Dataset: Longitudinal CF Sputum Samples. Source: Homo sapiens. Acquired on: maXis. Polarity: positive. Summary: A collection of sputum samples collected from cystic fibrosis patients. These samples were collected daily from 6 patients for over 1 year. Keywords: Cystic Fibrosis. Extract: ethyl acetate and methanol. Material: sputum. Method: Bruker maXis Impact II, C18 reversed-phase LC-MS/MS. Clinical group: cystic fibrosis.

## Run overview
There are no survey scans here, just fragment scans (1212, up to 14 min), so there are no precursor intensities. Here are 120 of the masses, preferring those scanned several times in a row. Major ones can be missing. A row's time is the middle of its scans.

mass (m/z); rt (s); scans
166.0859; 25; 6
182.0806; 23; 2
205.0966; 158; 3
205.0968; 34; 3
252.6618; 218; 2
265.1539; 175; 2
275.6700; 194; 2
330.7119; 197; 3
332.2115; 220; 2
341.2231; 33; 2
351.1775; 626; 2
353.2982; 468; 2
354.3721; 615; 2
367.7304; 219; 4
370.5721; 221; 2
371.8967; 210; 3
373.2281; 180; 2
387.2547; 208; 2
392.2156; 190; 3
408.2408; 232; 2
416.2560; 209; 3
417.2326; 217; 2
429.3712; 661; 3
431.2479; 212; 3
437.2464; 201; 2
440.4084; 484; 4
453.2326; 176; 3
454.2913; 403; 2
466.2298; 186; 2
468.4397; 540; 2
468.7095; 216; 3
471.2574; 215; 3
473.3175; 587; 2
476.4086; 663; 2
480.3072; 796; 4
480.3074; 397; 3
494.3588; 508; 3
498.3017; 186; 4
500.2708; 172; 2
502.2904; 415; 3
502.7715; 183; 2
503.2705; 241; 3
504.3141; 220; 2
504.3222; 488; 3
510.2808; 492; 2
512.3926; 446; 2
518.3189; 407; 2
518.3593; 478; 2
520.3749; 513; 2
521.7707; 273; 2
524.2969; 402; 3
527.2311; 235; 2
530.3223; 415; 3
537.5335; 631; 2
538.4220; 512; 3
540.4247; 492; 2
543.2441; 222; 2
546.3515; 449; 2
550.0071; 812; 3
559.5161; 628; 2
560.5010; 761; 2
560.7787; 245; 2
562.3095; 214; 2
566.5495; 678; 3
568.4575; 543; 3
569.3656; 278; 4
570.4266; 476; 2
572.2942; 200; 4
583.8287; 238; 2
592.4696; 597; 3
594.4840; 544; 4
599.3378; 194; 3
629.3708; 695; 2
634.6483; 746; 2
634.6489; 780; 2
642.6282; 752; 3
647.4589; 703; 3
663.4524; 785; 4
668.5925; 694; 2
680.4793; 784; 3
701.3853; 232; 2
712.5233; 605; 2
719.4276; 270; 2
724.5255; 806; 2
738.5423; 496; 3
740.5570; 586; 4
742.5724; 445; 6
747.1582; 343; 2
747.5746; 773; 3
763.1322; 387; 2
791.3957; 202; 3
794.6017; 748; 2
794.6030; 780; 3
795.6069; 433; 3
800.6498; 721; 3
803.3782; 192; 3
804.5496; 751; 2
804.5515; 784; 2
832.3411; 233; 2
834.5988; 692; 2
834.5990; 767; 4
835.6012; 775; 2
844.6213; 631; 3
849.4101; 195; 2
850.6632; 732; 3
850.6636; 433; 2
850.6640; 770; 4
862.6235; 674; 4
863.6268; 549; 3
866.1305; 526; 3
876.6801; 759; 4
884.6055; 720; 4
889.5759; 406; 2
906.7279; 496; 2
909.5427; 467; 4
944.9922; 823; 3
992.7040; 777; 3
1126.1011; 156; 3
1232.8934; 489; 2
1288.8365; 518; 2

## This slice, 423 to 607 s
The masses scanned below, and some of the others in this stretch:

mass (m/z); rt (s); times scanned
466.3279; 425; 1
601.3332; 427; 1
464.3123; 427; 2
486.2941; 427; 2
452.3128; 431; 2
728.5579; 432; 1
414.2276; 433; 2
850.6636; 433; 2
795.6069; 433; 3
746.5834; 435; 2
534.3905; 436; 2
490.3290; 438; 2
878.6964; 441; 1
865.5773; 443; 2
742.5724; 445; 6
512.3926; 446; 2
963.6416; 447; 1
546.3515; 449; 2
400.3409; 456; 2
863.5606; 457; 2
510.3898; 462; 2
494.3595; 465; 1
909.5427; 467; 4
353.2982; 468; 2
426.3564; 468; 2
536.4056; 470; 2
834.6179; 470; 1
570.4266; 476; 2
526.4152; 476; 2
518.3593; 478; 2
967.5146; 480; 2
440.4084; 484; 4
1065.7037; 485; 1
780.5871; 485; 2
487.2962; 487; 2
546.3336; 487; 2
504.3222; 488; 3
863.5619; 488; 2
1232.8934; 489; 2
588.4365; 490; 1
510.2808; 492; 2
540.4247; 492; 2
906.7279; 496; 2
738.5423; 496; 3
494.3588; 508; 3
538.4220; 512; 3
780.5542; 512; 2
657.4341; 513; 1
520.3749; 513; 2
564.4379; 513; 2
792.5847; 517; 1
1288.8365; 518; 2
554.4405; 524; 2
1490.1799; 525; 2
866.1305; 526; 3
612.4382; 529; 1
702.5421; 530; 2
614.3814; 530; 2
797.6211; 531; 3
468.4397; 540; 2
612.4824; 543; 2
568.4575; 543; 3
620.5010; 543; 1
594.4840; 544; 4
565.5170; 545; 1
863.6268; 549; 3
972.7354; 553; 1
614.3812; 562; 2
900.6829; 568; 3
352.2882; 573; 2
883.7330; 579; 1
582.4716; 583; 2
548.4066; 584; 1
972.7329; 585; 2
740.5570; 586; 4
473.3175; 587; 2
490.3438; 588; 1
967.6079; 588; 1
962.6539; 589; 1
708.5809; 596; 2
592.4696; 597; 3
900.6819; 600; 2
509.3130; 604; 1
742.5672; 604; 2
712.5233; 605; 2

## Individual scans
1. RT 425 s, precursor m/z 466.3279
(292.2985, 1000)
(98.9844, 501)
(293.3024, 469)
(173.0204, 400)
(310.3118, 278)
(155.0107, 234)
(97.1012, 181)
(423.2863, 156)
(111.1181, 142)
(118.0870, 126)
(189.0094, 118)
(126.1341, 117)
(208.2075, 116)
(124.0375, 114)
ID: The ion is C23H49NO6P+. Likely class: Glycerophospholipids.
Peaks:
m/z 423.2863 C21H44O6P+ loss of C2H5N
m/z 292.2985 C20H38N+
m/z 173.0204 C3H10O6P+
m/z 155.0107 C3H8O5P+
m/z 118.0870 C5H12NO2+
m/z 98.9844 H4O4P+
m/z 97.1012 C7H13+

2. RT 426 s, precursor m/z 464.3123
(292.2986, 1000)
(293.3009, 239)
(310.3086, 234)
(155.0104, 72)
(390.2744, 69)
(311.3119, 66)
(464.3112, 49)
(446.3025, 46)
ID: LPE O-18:2, C23H46NO6P, [M+H]+ (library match). (ether lysophosphatidylethanolamine).
Peaks:
m/z 464.3112 C23H47NO6P+ (precursor)
m/z 446.3025 C23H45NO5P+ loss of H2O
m/z 292.2986 C20H38N+
m/z 155.0104 C3H8O5P+

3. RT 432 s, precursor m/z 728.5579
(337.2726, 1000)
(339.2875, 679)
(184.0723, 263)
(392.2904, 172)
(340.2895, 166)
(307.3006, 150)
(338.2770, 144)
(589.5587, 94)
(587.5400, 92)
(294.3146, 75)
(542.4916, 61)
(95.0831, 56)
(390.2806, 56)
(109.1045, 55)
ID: The ion is C41H79NO7P+. Likely class: Glycerophospholipids.
Peaks:
m/z 587.5400 C39H71O3+
m/z 542.4916 C36H64NO2+
m/z 392.2904 C24H40O4+•
m/z 337.2726 C21H37O3+
m/z 294.3146 C20H40N+

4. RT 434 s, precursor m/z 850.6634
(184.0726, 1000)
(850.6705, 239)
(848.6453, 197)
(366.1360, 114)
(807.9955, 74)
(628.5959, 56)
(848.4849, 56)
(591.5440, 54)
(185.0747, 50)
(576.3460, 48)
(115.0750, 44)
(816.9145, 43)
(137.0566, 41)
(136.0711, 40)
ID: Lipid: PC O-42:5 (C50H92NO7P, [M+H]+).
Peaks:
m/z 850.6705 C50H93NO7P+ (precursor)
m/z 115.0750 C6H11O2+

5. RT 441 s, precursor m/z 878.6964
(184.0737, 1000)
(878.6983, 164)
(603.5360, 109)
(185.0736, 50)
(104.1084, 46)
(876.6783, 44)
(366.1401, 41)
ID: [M+H]+ of PC O-44:5, C52H96NO7P (rule-based lipid annotation).

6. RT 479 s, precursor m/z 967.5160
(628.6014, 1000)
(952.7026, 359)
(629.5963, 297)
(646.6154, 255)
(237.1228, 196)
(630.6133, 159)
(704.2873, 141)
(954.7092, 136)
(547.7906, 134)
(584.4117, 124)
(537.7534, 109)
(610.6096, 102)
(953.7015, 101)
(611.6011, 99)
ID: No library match. No formula scored well.

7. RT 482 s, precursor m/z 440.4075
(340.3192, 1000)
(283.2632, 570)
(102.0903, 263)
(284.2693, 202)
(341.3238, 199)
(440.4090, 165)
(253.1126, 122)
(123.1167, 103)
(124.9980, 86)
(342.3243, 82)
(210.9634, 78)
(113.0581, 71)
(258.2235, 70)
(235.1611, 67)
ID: Best ion formula, uncertain: C27H54NO3+. This scan alone may not settle the call.

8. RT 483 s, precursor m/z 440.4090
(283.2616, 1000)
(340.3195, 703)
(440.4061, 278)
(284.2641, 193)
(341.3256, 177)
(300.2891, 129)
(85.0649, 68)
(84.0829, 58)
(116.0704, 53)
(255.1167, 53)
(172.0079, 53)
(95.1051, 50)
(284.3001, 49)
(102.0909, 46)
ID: Likely formula C27H53NO3 ([M+H]+, ion C27H54NO3+).

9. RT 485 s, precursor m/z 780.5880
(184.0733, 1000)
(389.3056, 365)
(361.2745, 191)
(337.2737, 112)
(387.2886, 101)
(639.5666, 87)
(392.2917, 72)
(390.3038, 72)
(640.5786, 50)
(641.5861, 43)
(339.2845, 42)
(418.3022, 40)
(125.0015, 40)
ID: Best ion formula, uncertain: C45H83NO7P+. Likely class: Glycerophospholipids.
Peaks:
m/z 641.5861 C43H77O3+
m/z 640.5786 C39H79NO3P+
m/z 392.2917 C20H43NO4P+
m/z 389.3056 C25H41O3+
m/z 387.2886 C25H39O3+
m/z 337.2737 C21H37O3+

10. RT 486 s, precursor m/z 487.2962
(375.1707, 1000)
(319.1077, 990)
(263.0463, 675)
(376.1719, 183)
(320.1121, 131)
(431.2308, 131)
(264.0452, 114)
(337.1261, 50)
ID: Tentatively CC(C)(C)c1cc2c(c(C(C)(C)C)c1)OP(=O)(O)Oc1c(cc(C(C)(C)C)cc1C(C)(C)C)C2 (C29H43O4P, [M+H]+). This scan alone may not settle the call.
Peaks:
m/z 375.1707 C21H28O4P+
m/z 263.0463 C13H12O4P+
Ranked candidates for C29H43O4P [M+H]+:
CC(C)(C)c1cc2c(c(C(C)(C)C)c1)OP(=O)(O)Oc1c(cc(C(C)(C)C)cc1C(C)(C)C)C2: 0.53
something else: 0.47

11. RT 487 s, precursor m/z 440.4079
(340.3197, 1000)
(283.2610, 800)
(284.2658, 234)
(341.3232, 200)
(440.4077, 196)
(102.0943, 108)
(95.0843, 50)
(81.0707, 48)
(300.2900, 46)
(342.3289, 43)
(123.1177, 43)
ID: Best ion formula, uncertain: C27H54NO3+. This scan alone may not settle the call.

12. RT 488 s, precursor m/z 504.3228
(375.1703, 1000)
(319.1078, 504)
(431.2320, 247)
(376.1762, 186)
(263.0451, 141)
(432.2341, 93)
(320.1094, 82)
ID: Appears at about the same time as scan 10, and the two masses fit one molecule, C29H43O4P, as [M+H]+ there and [M+NH4]+ here. Tentatively CC(C)(C)c1cc2c(c(C(C)(C)C)c1)OP(=O)(O)Oc1c(cc(C(C)(C)C)cc1C(C)(C)C)C2 (C29H43O4P, [M+NH4]+).
Peaks:
m/z 375.1703 C21H28O4P+
m/z 319.1078 C17H20O4P+
Ranked candidates for C29H43O4P [M+NH4]+:
CC(C)(C)c1cc2c(c(C(C)(C)C)c1)OP(=O)(O)Oc1c(cc(C(C)(C)C)cc1C(C)(C)C)C2: 0.59
something else: 0.41

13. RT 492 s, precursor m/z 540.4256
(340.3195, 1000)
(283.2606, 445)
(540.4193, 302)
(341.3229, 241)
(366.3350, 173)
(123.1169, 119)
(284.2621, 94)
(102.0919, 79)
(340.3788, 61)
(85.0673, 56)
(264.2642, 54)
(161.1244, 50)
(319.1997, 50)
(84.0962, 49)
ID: Best ion formula, uncertain: C31H58NO6+. This scan alone may not settle the call.
Peaks:
m/z 540.4193 C31H58NO6+ (precursor)
m/z 366.3350 C23H44NO2+
m/z 340.3195 C21H42NO2+
m/z 123.1169 C9H15+
m/z 102.0919 C5H12NO+

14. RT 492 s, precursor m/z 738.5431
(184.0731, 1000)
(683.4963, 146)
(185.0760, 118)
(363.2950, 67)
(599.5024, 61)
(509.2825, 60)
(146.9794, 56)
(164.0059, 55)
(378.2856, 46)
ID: Tentatively the lipid PC O-34:5 (C42H76NO7P, [M+H]+). This scan alone may not settle the call.
Peaks:
m/z 599.5024 C39H67O4+

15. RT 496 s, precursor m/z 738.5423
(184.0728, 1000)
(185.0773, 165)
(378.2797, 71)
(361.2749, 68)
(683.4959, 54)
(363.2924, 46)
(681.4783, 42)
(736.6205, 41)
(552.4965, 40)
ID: Probably PC O-34:5, C42H76NO7P, as [M+H]+.
Peaks:
m/z 552.4965 C34H66NO4+
m/z 378.2797 C26H36NO+

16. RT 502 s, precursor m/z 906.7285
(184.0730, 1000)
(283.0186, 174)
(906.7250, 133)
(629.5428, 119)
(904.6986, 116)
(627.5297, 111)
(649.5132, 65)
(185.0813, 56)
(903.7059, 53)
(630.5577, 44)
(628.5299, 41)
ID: Probably PC O-46:5, C54H100NO7P, as [M+H]+.
Peaks:
m/z 906.7250 C54H101NO7P+ (precursor)
m/z 630.5577 C37H77NO4P+
m/z 628.5299 C40H70NO4+
m/z 185.0813 C9H13O4+

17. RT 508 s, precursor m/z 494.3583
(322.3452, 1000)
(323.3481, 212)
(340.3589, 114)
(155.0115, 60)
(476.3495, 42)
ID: Tentatively the lipid LPE O-20:1 (C25H52NO6P, [M+H]+). This scan alone may not settle the call.
Peaks:
m/z 476.3495 C25H51NO5P+ loss of H2O
m/z 322.3452 C22H44N+

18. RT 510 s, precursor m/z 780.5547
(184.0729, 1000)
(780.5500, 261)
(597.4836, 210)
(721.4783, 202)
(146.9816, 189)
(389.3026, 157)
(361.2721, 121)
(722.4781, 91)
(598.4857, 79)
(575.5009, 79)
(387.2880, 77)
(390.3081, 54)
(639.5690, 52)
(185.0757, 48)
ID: Likely formula C44H78NO8P ([M+H]+, ion C44H79NO8P+). This scan alone may not settle the call.
Peaks:
m/z 780.5500 C44H79NO8P+ (precursor)
m/z 721.4783 C41H70O8P+ loss of C3H9N
m/z 639.5690 C43H75O3+
m/z 597.4836 C32H70O7P+
m/z 575.5009 C37H67O4+
m/z 387.2880 C25H39O3+
m/z 361.2721 C23H37O3+

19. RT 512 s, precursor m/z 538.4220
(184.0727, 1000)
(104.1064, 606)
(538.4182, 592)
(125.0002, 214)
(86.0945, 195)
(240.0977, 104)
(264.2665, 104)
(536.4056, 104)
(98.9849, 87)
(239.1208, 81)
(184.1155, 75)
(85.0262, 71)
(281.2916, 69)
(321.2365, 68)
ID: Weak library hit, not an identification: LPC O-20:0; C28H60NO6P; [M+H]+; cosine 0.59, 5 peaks. No formula scored well. Small ions: 104.1064 C5H14NO+. Often a marker: 104.1064 (choline); isomers are possible.

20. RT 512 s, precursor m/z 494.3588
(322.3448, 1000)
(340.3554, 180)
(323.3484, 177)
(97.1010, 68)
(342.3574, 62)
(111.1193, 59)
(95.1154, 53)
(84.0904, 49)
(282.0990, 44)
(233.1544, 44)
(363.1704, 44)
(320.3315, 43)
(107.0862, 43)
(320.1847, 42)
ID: The ion is C25H53NO6P+.

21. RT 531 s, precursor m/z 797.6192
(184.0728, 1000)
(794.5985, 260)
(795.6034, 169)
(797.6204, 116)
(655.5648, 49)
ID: Best ion formula, uncertain: C44H88NNaO7P+. What was isolated is the M+1 isotope of that ion.

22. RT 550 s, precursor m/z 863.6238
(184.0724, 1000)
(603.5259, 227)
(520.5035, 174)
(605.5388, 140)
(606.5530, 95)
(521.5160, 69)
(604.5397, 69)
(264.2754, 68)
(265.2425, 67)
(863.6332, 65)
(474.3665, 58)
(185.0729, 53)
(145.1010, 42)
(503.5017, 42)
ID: Best ion formula, uncertain: C49H88N2O8P+.
Peaks:
m/z 863.6332 C49H88N2O8P+ (precursor)
m/z 145.1010 C11H13+

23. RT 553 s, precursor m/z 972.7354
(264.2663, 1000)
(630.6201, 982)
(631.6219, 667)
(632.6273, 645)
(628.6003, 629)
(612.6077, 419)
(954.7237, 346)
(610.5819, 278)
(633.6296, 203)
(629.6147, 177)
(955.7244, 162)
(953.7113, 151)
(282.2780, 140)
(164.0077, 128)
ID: The ion is C54H102NO13+. This scan alone may not settle the call.

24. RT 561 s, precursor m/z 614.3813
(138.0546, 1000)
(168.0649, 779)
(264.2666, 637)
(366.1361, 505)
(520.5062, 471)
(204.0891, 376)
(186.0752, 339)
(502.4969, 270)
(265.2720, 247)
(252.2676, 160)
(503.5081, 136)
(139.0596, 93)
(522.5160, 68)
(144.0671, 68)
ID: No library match. No formula scored well. Small ions: 168.0649 C8H10NO3+, 138.0546 C7H8NO2+.

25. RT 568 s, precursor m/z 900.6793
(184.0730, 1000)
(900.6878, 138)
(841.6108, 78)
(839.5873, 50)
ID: Tentatively the lipid PC O-46:8 (C54H94NO7P, [M+H]+). This scan alone may not settle the call.
Peaks:
m/z 900.6878 C54H95NO7P+ (precursor)
m/z 841.6108 C51H86O7P+ loss of C3H9N

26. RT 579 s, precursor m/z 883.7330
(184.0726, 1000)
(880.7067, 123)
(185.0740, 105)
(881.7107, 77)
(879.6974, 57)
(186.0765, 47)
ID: Tentatively the lipid PC O-44:3 (C52H100NO7P, [M+H]+). What was isolated is the M+1 isotope of that ion.

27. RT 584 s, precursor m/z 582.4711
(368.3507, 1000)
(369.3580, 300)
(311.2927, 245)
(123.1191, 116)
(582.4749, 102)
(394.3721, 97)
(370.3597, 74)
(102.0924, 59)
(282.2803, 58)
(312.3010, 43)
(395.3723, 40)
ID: The ion is C34H64NO6+. This scan alone may not settle the call.
Peaks:
m/z 582.4749 C34H64NO6+ (precursor)
m/z 368.3507 C23H46NO2+

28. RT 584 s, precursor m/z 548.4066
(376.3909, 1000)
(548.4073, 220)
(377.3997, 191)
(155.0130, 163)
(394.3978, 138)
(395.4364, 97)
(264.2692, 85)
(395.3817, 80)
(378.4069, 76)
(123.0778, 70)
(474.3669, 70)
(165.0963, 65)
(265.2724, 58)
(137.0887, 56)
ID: Best ion formula, uncertain: C29H59NO6P+. This scan alone may not settle the call.

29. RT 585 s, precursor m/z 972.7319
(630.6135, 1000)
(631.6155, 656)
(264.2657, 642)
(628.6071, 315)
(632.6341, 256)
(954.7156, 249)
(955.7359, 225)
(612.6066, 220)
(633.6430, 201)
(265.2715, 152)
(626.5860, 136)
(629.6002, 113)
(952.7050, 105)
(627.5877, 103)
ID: The ion is C54H102NO13+. This scan alone may not settle the call.

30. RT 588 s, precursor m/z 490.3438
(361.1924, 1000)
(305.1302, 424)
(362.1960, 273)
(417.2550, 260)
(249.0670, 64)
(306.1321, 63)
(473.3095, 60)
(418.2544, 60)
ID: Best ion formula, uncertain: C29H49NO3P+. Likely class: Benzene and substituted derivatives. This scan alone may not settle the call.
Peaks:
m/z 417.2550 C25H38O3P+ loss of C4H11N
m/z 361.1924 C21H30O3P+
m/z 305.1302 C17H22O3P+
m/z 249.0670 C13H14O3P+
Ranked candidates for C29H45O3P [M+NH4]+:
bis(2,4-ditert-butylphenyl) methyl phosphite, COP(Oc1ccc(C(C)(C)C)cc1C(C)(C)C)Oc1ccc(C(C)(C)C)cc1C(C)(C)C: 0.29
CC(C)(C)c1ccc(OP(C)(=O)Oc2ccc(C(C)(C)C)cc2C(C)(C)C)c(C(C)(C)C)c1: 0.08
something else: 0.63

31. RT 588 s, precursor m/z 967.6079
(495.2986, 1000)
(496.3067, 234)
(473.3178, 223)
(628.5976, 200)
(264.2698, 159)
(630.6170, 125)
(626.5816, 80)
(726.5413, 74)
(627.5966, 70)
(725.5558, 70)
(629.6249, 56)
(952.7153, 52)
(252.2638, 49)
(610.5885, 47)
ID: Likely formula C29H45O3P ([2M+Na]+, ion C58H90NaO6P2+). Likely class: Benzene and substituted derivatives. Another ion of the same compound would help confirm this.

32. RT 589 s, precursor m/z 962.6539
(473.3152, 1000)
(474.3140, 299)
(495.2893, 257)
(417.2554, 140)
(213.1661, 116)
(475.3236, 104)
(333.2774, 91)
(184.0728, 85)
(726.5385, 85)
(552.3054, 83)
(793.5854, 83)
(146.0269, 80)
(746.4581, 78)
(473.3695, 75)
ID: Comes out with scan 31, and together they fit one molecule, C29H45O3P, as [2M+Na]+ there and [2M+NH4]+ here. The ion is then C58H94NO6P2+.
Peaks:
m/z 495.2893 C34H39O3+
m/z 473.3152 C22H51O6P2+
m/z 417.2554 C25H38O3P+
m/z 333.2774 C22H37O2+

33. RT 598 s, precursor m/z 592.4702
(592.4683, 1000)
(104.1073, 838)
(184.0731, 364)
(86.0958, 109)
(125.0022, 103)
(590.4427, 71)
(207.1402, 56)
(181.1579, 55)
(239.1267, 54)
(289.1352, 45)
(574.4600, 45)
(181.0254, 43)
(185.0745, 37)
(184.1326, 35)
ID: Tentatively the lipid LPC O-24:1 (C32H66NO6P, [M+H]+).
Peaks:
m/z 592.4683 C32H67NO6P+ (precursor)
m/z 574.4600 C32H65NO5P+ loss of H2O
m/z 184.1326 C10H18NO2+
m/z 181.1579 C12H21O+
m/z 181.0254 C5H10O5P+
m/z 104.1073 C5H14NO+
m/z 86.0958 C5H12N+

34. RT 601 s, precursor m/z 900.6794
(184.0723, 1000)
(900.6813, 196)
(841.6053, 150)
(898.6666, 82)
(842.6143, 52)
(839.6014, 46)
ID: Best ion formula, uncertain: C54H95NO7P+. This scan alone may not settle the call.

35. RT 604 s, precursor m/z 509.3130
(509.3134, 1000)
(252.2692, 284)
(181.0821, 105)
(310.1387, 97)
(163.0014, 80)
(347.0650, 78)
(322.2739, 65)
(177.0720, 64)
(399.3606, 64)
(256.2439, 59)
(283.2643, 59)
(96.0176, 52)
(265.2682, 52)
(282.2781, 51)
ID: Best ion formula, uncertain: C30H47NaO3P+. Another ion of the same compound would help confirm this.

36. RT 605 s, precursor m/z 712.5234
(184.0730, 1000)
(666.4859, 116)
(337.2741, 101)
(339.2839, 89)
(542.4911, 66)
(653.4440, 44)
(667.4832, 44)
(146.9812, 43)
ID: Best ion formula, uncertain: C38H76NNaO7P+. This scan alone may not settle the call.
Peaks:
m/z 337.2741 C21H37O3+
m/z 146.9812 C2H5NaO4P+

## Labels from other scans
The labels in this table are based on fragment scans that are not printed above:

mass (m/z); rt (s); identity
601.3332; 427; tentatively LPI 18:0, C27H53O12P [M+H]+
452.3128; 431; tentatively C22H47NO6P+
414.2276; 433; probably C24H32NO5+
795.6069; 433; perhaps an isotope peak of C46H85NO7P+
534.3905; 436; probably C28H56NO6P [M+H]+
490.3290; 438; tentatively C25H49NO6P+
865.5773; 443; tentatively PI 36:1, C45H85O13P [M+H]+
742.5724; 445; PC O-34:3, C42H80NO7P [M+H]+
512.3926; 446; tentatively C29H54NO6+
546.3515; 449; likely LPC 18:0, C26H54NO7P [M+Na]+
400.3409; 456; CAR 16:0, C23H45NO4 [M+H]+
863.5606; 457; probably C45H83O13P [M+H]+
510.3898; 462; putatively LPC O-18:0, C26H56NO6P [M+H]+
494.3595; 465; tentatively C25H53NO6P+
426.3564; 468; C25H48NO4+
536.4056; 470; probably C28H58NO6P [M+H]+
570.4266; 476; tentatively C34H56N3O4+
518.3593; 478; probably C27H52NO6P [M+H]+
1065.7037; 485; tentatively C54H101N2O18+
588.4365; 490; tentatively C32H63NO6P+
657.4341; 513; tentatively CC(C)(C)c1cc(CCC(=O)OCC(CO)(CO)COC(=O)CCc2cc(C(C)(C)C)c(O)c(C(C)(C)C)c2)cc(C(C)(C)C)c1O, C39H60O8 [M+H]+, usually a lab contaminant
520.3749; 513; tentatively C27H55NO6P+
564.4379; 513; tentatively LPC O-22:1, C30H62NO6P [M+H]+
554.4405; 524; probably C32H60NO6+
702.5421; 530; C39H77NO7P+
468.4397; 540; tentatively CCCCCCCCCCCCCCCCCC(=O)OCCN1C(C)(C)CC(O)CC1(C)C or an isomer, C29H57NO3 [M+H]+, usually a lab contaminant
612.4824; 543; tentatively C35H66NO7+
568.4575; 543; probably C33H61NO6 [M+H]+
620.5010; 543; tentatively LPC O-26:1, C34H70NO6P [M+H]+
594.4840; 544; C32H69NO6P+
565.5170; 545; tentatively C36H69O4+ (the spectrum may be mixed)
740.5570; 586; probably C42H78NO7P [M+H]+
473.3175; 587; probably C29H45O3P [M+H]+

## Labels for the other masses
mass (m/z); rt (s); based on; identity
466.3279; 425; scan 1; C23H49NO6P+
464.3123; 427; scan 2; putatively LPE O-18:2, C23H46NO6P [M+H]+
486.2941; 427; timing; probably [M+Na]+ of the molecule that gives 464.3123 (putatively LPE O-18:2)
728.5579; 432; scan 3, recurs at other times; C41H79NO7P+ (perhaps background, or a peak's tail)
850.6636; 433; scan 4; PC O-42:5, C50H92NO7P [M+H]+
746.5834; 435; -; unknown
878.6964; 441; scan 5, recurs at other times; PC O-44:5, C52H96NO7P [M+H]+ (perhaps background, or a peak's tail)
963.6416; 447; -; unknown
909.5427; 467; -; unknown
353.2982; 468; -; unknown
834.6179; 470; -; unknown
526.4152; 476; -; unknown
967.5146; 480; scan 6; unknown
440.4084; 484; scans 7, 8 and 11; probably C27H53NO3 [M+H]+
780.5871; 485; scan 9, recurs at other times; tentatively C45H83NO7P+ (perhaps background, or a peak's tail)
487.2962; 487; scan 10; tentatively CC(C)(C)c1cc2c(c(C(C)(C)C)c1)OP(=O)(O)Oc1c(cc(C(C)(C)C)cc1C(C)(C)C)C2, C29H43O4P [M+H]+, usually a lab contaminant
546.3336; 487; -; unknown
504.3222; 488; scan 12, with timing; probably [M+NH4]+ of the molecule that gives 487.2962 (C29H43O4P), usually a lab contaminant
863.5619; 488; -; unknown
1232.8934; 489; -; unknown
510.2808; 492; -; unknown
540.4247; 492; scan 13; tentatively C31H58NO6+
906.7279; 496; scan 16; likely PC O-46:5, C54H100NO7P [M+H]+
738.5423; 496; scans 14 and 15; likely PC O-34:5, C42H76NO7P [M+H]+
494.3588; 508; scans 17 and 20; tentatively LPE O-20:1, C25H52NO6P [M+H]+
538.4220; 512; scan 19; unknown
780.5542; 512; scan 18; probably C44H78NO8P [M+H]+
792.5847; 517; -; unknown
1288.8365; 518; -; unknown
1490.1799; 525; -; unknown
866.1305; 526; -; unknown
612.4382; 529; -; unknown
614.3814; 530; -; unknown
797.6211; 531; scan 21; perhaps an isotope peak of C44H88NNaO7P+
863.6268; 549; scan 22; tentatively C49H88N2O8P+
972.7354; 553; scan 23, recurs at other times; probably C54H102NO13+ (perhaps background, or a peak's tail)
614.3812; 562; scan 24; unknown
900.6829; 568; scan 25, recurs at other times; tentatively PC O-46:8, C54H94NO7P [M+H]+ (perhaps background, or a peak's tail)
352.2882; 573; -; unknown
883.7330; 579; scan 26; perhaps an isotope peak of C52H101NO7P+
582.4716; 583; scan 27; probably C34H64NO6+
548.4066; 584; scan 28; tentatively C29H59NO6P+
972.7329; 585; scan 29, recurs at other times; probably C54H102NO13+ (perhaps background, or a peak's tail)
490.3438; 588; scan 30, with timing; probably [M+NH4]+ of the molecule that gives 473.3175 (C29H45O3P)
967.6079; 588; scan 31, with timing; probably [2M+Na]+ of the molecule that gives 473.3175 (C29H45O3P)
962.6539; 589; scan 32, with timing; probably [2M+NH4]+ of the molecule that gives 473.3175 (C29H45O3P)
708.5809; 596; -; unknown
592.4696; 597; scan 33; tentatively LPC O-24:1, C32H66NO6P [M+H]+
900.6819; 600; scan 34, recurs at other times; tentatively C54H95NO7P+ (perhaps background, or a peak's tail)
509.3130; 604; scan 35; tentatively C30H47NaO3P+
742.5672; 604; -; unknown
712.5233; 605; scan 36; tentatively C38H76NNaO7P+

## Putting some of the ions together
- At 427 s, 2 masses probably come from one molecule, putatively LPE O-18:2 (C23H46NO6P): 464.3123 [M+H]+ and 486.2941 [M+Na]+.
- At 487 s, 2 masses probably come from one molecule, tentatively CC(C)(C)c1cc2c(c(C(C)(C)C)c1)OP(=O)(O)Oc1c(cc(C(C)(C)C)cc1C(C)(C)C)C2 (C29H43O4P), usually a lab contaminant: 487.2962 [M+H]+ and 504.3222 [M+NH4]+.
- At 587 s, 4 masses probably come from one molecule, C29H45O3P: 473.3175 [M+H]+, 490.3438 [M+NH4]+, 967.6079 [2M+Na]+ and 962.6539 [2M+NH4]+.